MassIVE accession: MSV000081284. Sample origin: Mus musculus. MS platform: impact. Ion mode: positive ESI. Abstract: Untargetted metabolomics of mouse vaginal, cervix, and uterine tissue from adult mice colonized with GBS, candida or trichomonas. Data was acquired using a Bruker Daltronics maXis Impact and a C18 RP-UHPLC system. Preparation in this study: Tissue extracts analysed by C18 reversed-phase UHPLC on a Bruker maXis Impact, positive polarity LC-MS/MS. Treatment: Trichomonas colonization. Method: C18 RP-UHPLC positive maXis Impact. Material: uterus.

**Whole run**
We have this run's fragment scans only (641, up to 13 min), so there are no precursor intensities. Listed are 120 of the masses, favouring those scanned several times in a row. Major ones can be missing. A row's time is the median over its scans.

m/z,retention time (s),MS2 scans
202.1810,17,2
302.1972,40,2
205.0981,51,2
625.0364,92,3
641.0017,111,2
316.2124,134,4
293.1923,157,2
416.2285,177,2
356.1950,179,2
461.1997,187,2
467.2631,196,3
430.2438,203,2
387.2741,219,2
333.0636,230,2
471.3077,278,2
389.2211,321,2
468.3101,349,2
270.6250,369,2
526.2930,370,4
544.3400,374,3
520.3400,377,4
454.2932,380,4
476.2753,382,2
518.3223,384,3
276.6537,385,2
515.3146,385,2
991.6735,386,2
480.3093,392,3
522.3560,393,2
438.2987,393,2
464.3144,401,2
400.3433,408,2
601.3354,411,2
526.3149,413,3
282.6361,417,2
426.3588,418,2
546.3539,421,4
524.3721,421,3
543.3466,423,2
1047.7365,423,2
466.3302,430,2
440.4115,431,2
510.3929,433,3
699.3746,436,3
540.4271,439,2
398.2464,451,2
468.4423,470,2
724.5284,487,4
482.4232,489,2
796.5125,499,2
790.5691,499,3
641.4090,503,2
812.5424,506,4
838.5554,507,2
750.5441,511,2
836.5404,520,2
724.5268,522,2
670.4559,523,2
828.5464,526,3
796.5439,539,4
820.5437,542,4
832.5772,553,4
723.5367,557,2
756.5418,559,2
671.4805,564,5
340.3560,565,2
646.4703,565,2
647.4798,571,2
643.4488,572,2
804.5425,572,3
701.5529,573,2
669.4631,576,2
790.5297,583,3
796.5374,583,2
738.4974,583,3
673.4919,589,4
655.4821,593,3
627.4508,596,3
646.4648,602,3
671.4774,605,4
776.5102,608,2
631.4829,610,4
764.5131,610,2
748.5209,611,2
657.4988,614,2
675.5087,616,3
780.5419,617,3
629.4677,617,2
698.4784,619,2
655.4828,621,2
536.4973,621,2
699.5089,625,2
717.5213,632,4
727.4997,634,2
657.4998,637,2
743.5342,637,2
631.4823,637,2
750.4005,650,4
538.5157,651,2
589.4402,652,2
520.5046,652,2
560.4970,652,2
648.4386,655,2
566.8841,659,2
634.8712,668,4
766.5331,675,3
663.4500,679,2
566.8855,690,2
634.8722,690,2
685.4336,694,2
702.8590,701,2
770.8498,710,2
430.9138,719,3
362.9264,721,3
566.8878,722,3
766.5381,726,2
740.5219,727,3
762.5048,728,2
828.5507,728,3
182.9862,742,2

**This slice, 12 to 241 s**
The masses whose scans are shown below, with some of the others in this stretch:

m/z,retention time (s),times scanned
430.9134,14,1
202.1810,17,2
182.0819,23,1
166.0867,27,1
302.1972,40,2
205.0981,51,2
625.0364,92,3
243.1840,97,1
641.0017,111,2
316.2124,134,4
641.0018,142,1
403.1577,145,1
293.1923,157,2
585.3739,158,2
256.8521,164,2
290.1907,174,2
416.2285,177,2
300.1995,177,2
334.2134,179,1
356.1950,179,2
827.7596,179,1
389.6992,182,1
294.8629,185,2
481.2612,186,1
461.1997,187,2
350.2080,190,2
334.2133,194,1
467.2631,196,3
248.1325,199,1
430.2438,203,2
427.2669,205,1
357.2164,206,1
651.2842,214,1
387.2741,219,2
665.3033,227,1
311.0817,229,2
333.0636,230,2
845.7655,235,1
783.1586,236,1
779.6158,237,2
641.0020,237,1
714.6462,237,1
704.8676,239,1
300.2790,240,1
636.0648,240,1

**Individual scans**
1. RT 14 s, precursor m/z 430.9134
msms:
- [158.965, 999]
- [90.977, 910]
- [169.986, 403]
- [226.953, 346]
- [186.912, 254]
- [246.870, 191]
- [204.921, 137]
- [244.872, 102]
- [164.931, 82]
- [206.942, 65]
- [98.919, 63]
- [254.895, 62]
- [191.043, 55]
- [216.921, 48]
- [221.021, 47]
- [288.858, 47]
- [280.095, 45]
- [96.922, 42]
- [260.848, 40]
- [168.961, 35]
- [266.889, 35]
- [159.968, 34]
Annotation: Likely salt cluster ion. Estimated probability 0.84.

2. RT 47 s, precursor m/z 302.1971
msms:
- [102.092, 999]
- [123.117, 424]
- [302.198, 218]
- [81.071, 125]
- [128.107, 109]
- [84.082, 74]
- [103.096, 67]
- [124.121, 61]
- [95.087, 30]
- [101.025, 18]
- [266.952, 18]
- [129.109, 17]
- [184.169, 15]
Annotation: Ion C15H28NO5+, likely [M+H]+ of C15H27NO5; structure open. This scan alone may not settle the call. Estimated probability 0.72.
Annotated peaks:
  81.071 C6H9+
  84.082 C5H10N+
  102.092 C5H12NO+
  123.117 C9H15+
  128.107 C7H14NO+
  302.198 precursor

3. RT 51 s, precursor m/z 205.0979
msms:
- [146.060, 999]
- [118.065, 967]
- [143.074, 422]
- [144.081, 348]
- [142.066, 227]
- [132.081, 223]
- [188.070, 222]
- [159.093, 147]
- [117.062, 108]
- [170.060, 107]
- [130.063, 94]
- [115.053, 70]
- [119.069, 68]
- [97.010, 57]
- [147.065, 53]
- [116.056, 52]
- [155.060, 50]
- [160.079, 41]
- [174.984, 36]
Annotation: Ion C11H13N2O2+, likely [M+H]+ of C11H12N2O2; structure open. This scan alone may not settle the call. Estimated probability 0.74.
Annotated peaks:
  118.065 C8H8N+
  132.081 C9H10N+
  142.066 C10H8N+
  143.074 C10H9N+•
  144.081 C10H10N+
  146.060 C9H8NO+
  159.093 C10H11N2+
  170.060 C11H8NO+
Possible structures for C11H12N2O2 [M+H]+ (probability):
  Tryptophan, NC(Cc1c[nH]c2ccccc12)C(=O)O: 0.18
  none of these: 0.82

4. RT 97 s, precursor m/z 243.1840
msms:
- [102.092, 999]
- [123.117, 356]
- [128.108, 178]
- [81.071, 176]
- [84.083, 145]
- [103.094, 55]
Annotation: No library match. No confident formula. By mass alone: 128.108 C7H14NO+, 123.117 C9H15+.

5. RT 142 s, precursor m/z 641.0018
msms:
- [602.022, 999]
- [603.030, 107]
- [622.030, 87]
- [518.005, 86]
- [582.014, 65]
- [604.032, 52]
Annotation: Likely inorganic or metal-containing ion. This scan alone may not settle the call. Estimated probability 0.65.

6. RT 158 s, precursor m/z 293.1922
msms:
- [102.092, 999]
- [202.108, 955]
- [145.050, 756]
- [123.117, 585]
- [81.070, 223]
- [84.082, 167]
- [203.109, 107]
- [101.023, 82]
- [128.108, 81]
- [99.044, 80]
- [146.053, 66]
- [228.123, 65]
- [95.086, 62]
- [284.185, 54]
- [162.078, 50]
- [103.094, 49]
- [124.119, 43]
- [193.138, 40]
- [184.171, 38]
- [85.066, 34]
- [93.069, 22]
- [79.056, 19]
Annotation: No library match. No confident formula. By mass alone: 123.117 C9H15+, 95.086 C7H11+, 84.082 C5H10N+, 81.070 C6H9+. Often a marker: 84.082 (lysine or pipecolate immonium); isomers are possible.

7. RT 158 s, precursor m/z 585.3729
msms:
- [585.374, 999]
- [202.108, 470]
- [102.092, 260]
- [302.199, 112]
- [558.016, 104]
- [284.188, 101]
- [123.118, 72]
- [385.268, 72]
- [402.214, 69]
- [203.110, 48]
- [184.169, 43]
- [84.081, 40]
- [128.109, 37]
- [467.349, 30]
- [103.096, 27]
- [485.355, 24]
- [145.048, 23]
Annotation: Ion C30H53N2O9+, likely [M+H]+ of C30H52N2O9; structure open. Estimated probability 0.73.
Annotated peaks:
  84.081 C5H10N+
  102.092 C5H12NO+
  123.118 C9H15+
  202.108 C9H16NO4+
  284.188 C18H24N2O+•
  302.199 C15H28NO5+
  402.214 C19H32NO8+
  467.349 C26H47N2O5+
  585.374 precursor

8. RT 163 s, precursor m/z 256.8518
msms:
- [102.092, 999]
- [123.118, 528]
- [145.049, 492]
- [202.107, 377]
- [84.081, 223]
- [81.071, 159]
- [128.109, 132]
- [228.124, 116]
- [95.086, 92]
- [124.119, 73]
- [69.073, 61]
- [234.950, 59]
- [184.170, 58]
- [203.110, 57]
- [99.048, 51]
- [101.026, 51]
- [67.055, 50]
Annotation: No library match. No confident formula.

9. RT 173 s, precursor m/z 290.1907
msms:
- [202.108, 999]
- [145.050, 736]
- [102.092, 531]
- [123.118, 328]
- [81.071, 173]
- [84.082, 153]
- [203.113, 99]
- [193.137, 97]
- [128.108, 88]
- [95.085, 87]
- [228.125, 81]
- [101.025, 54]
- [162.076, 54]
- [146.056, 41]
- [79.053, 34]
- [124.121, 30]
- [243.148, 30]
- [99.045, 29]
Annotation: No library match. No confident formula. By mass alone: 128.108 C7H14NO+, 123.118 C9H15+, 102.092 C5H12NO+, 84.082 C5H10N+, 81.071 C6H9+. Often a marker: 84.082 (lysine or pipecolate immonium); isomers are possible.

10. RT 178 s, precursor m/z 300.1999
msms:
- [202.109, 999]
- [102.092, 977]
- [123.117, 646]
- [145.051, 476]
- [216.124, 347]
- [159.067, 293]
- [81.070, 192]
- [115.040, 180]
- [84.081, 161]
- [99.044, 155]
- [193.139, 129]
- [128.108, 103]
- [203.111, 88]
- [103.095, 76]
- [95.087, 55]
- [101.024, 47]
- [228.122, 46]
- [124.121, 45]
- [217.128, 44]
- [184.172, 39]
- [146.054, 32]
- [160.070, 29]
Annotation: Probably not a sample metabolite as such: magnesium adduct ion, MgC12H31NO4Na+. Estimated probability 0.56.

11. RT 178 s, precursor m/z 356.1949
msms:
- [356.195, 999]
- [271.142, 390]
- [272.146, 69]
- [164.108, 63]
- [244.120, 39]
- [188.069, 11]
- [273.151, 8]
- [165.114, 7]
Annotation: Ion C18H27N3NaO3+, likely [M+Na]+ of C18H27N3O3; structure open. Another ion of the same compound would help confirm this. Estimated probability 0.85.
Annotated peaks:
  164.108 C10H14NO+
  271.142 C14H20N2NaO2+
  356.195 precursor

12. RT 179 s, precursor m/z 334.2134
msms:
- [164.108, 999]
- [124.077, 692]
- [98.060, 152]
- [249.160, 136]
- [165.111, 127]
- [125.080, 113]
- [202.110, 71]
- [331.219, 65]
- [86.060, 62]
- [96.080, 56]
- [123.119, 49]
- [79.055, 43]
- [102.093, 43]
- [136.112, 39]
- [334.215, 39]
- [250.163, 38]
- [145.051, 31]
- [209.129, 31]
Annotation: Elutes with scan 11, and together they fit one molecule, C18H27N3O3, as [M+Na]+ there and [M+H]+ here. The ion is then C18H28N3O3+.
Annotated peaks:
  79.055 C6H7+
  86.060 C4H8NO+
  98.060 C5H8NO+
  102.093 C5H12NO+
  124.077 C7H10NO+
  164.108 C10H14NO+
  249.160 C14H21N2O2+
  334.215 precursor
Possible structures for C18H27N3O3 [M+H]+ (probability):
  O=C1CCCN1C=CCC(CCN1CCCC1=O)N1CCCC1=O (in silico): 0.07
  O=C1CCCN1C1CC(N2CCCC2=O)CC(N2CCCC2=O)C1 (in silico): 0.03
  none of these: 0.90

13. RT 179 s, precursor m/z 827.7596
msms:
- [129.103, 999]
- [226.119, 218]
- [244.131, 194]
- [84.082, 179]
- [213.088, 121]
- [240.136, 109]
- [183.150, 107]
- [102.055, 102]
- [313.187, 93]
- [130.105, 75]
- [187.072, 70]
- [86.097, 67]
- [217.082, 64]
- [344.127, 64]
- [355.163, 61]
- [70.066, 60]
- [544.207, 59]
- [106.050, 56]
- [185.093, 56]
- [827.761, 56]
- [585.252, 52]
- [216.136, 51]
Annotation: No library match. No confident formula. By mass alone: 106.050 C3H8NO3+, 102.055 C4H8NO2+, 86.097 C5H12N+, 84.082 C5H10N+, 70.066 C4H8N+. Often a marker: 84.082 (lysine or pipecolate immonium); isomers are possible.

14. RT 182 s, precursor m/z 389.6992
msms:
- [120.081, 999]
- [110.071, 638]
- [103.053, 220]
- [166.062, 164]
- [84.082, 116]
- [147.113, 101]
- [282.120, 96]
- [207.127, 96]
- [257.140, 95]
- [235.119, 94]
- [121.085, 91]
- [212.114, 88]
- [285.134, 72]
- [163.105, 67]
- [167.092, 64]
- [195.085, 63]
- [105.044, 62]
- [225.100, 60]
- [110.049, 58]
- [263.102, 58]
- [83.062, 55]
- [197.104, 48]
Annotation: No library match. No confident formula. By mass alone: 147.113 C6H15N2O2+, 120.081 C8H10N+, 110.071 C5H8N3+, 84.082 C5H10N+. Often a marker: 120.081 (phenylalanine immonium), 110.071 (histidine immonium); isomers are possible.

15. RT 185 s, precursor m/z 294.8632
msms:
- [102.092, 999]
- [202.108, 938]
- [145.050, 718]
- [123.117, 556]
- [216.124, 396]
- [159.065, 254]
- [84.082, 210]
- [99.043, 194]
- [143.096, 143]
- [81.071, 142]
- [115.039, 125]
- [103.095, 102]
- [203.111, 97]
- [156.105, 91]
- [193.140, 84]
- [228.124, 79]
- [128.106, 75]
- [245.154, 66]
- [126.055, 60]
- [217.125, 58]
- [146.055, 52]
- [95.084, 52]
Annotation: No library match. No confident formula. By mass alone: 84.082 C5H10N+, 81.071 C6H9+. Often a marker: 84.082 (lysine or pipecolate immonium); isomers are possible.

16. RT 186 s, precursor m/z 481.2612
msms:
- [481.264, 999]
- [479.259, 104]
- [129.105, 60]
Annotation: Best ion formula, uncertain: C20H42NaO11+. Another ion of the same compound would help confirm this.

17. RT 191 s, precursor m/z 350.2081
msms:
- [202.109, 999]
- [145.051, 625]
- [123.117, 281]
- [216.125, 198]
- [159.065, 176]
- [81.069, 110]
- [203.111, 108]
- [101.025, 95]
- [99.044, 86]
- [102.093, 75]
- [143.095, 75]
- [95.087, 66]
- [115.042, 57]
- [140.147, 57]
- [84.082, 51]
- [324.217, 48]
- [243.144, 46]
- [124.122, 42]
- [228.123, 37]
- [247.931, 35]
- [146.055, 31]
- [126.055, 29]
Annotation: Ion C18H28N3O4+, likely [M+H]+ of C18H27N3O4; structure open. This scan alone may not settle the call. Estimated probability 0.75.
Annotated peaks:
  81.069 C6H9+
  84.082 C5H10N+
  95.087 C7H11+
  99.044 C5H7O2+
  102.093 C5H12NO+
  123.117 C9H15+
  145.051 C6H9O4+
  159.065 C7H11O4+
  202.109 C9H16NO4+
  216.125 C10H18NO4+
Possible structures for C18H27N3O4 [M+H]+ (probability):
  Leu-Ala-Phe, CC(C)CC(N)C(=O)NC(C)C(=O)NC(Cc1ccccc1)C(=O)O: 0.06
  Phe-Ala-Ile, CCC(C)C(NC(=O)C(C)NC(=O)C(N)Cc1ccccc1)C(=O)O: 0.06
  Phe-Ile-Ala, CCC(C)C(NC(=O)C(N)Cc1ccccc1)C(=O)NC(C)C(=O)O: 0.04
  Ala-Phe-Leu, CC(C)CC(NC(=O)C(Cc1ccccc1)NC(=O)C(C)N)C(=O)O: 0.04
  Phe-Leu-Ala, CC(C)CC(NC(=O)C(N)Cc1ccccc1)C(=O)NC(C)C(=O)O: 0.04
  none of these: 0.76

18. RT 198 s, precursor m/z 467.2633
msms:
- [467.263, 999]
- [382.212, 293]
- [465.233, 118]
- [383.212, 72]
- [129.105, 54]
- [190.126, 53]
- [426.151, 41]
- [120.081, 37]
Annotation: Best ion formula, uncertain: C24H36N4NaO4+.

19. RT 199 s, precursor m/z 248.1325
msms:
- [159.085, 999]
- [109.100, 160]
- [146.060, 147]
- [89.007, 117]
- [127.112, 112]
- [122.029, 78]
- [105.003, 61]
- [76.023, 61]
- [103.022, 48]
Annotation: The ion is C11H22NO3S+. Estimated probability 0.97.
Annotated peaks:
  89.007 C3H5OS+
  103.022 C4H7OS+
  127.112 C8H15O+
  159.085 C8H15OS+

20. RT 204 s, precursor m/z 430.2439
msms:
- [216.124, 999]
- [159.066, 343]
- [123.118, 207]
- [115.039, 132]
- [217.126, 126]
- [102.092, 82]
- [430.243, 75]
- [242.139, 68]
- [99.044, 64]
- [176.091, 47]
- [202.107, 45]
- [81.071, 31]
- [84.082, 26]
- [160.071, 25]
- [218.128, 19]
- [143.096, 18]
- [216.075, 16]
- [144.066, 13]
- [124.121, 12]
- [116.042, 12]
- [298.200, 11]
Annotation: [M+H]+ of C21H35NO8, probably COC(=O)CCC(=O)OCCN1C(C)(C)CC(OC(=O)CCC(=O)OC)CC1(C)C. Estimated probability 0.78.
Annotated peaks:
  99.044 C5H7O2+
  102.092 C5H12NO+
  115.039 C5H7O3+ (piece *C(=O)CCC(=O)OC)
  123.118 C9H15+
  159.066 C7H11O4+ (piece *CCOC(=O)CCC(=O)OC)
  202.107 C9H16NO4+
  216.124 C10H18NO4+
  242.139 C12H20NO4+
  430.243 precursor
Possible structures for C21H35NO8 [M+H]+ (probability):
  COC(=O)CCC(=O)OCCN1C(C)(C)CC(OC(=O)CCC(=O)OC)CC1(C)C: 0.78
  none of these: 0.22

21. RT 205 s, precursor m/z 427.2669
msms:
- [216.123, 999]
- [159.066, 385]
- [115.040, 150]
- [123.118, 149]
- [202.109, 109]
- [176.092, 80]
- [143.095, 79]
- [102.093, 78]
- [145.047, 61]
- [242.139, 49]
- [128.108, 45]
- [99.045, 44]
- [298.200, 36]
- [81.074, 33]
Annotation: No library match. No confident formula. By mass alone: 123.118 C9H15+, 115.040 C5H7O3+.

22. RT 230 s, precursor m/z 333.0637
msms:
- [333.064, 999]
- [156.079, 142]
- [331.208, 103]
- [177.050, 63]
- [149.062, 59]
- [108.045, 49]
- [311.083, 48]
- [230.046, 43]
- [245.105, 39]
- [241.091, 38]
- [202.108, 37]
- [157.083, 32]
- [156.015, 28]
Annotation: Ion C12H14N4NaO4S+, likely [M+Na]+ of C12H14N4O4S; structure open. Estimated probability 0.94. Class: Benzene and substituted derivatives.
Annotated peaks:
  108.045 C6H6NO+
  156.079 C9H11NNa+
  245.105 C12H13N4O2+
  333.064 precursor

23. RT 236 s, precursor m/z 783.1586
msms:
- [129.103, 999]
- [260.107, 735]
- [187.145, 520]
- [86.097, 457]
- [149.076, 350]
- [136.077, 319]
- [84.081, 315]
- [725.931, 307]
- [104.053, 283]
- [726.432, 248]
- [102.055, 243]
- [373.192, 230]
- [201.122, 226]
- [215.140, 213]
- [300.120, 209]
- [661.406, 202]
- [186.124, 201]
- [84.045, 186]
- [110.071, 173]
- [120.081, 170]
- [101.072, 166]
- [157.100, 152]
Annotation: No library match. No confident formula. By mass alone: 136.077 C8H10NO+, 129.103 C6H13N2O+, 120.081 C8H10N+, 110.071 C5H8N3+, 102.055 C4H8NO2+, 101.072 C4H9N2O+, 86.097 C5H12N+, 84.081 C5H10N+, 84.045 C4H6NO+. Often a marker: 136.077 (tyrosine immonium), 120.081 (phenylalanine immonium), 110.071 (histidine immonium); isomers are possible.

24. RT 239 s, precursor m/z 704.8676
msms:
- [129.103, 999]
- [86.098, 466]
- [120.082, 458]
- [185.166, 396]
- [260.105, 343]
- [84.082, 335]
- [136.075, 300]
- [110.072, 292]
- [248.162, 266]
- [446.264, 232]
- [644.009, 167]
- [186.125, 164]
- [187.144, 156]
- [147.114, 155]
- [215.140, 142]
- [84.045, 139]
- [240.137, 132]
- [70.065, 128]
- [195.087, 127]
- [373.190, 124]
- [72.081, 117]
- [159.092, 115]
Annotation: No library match. No confident formula. By mass alone: 159.092 C10H11N2+, 147.114 C6H15N2O2+, 129.103 C6H13N2O+, 120.082 C8H10N+, 84.045 C4H6NO+, 72.081 C4H10N+, 70.065 C4H8N+. Often a marker: 120.082 (phenylalanine immonium); isomers are possible.

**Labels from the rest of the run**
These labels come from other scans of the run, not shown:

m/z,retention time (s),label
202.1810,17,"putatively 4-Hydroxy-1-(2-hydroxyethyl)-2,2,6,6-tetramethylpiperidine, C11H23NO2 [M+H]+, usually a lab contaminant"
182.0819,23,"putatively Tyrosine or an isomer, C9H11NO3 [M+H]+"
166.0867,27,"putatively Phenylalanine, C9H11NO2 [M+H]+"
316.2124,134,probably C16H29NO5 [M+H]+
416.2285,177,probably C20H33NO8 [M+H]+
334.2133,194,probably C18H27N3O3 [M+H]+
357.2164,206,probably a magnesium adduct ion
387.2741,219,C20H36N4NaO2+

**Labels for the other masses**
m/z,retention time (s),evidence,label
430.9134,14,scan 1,probably a salt cluster ion
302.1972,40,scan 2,probably C15H27NO5 [M+H]+
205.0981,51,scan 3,probably C11H12N2O2 [M+H]+
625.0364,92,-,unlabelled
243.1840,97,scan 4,unlabelled
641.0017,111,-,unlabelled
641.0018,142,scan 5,probably an inorganic or metal-containing ion
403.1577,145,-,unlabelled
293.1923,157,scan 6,unlabelled
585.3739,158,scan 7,probably C30H52N2O9 [M+H]+
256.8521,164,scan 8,unlabelled
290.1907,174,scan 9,unlabelled
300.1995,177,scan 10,probably a magnesium adduct ion
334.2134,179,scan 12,probably C18H27N3O3 [M+H]+
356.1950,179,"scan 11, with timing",probably [M+Na]+ of the molecule that gives 334.2134 (C18H27N3O3)
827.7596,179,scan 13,unlabelled
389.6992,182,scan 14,unlabelled
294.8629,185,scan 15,unlabelled
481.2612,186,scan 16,tentatively C20H42NaO11+
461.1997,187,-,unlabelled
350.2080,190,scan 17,probably C18H27N3O4 [M+H]+
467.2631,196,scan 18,tentatively C24H36N4NaO4+
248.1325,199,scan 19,C11H22NO3S+
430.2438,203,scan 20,"likely COC(=O)CCC(=O)OCCN1C(C)(C)CC(OC(=O)CCC(=O)OC)CC1(C)C, C21H35NO8 [M+H]+, usually a lab contaminant"
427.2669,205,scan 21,unlabelled
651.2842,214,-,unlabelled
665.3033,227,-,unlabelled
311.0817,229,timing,probably [M+H]+ of the molecule that gives 333.0636 (C12H14N4O4S)
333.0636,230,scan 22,probably C12H14N4O4S [M+Na]+
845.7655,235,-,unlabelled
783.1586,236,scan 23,unlabelled
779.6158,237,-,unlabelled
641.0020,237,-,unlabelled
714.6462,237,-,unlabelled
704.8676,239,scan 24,unlabelled
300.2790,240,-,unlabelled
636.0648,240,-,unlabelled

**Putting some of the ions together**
- At 179 s, 2 masses probably come from one molecule, C18H27N3O3: 334.2134 [M+H]+ and 356.1950 [M+Na]+.
- At 230 s, 2 masses probably come from one molecule, C12H14N4O4S: 333.0636 [M+Na]+ and 311.0817 [M+H]+.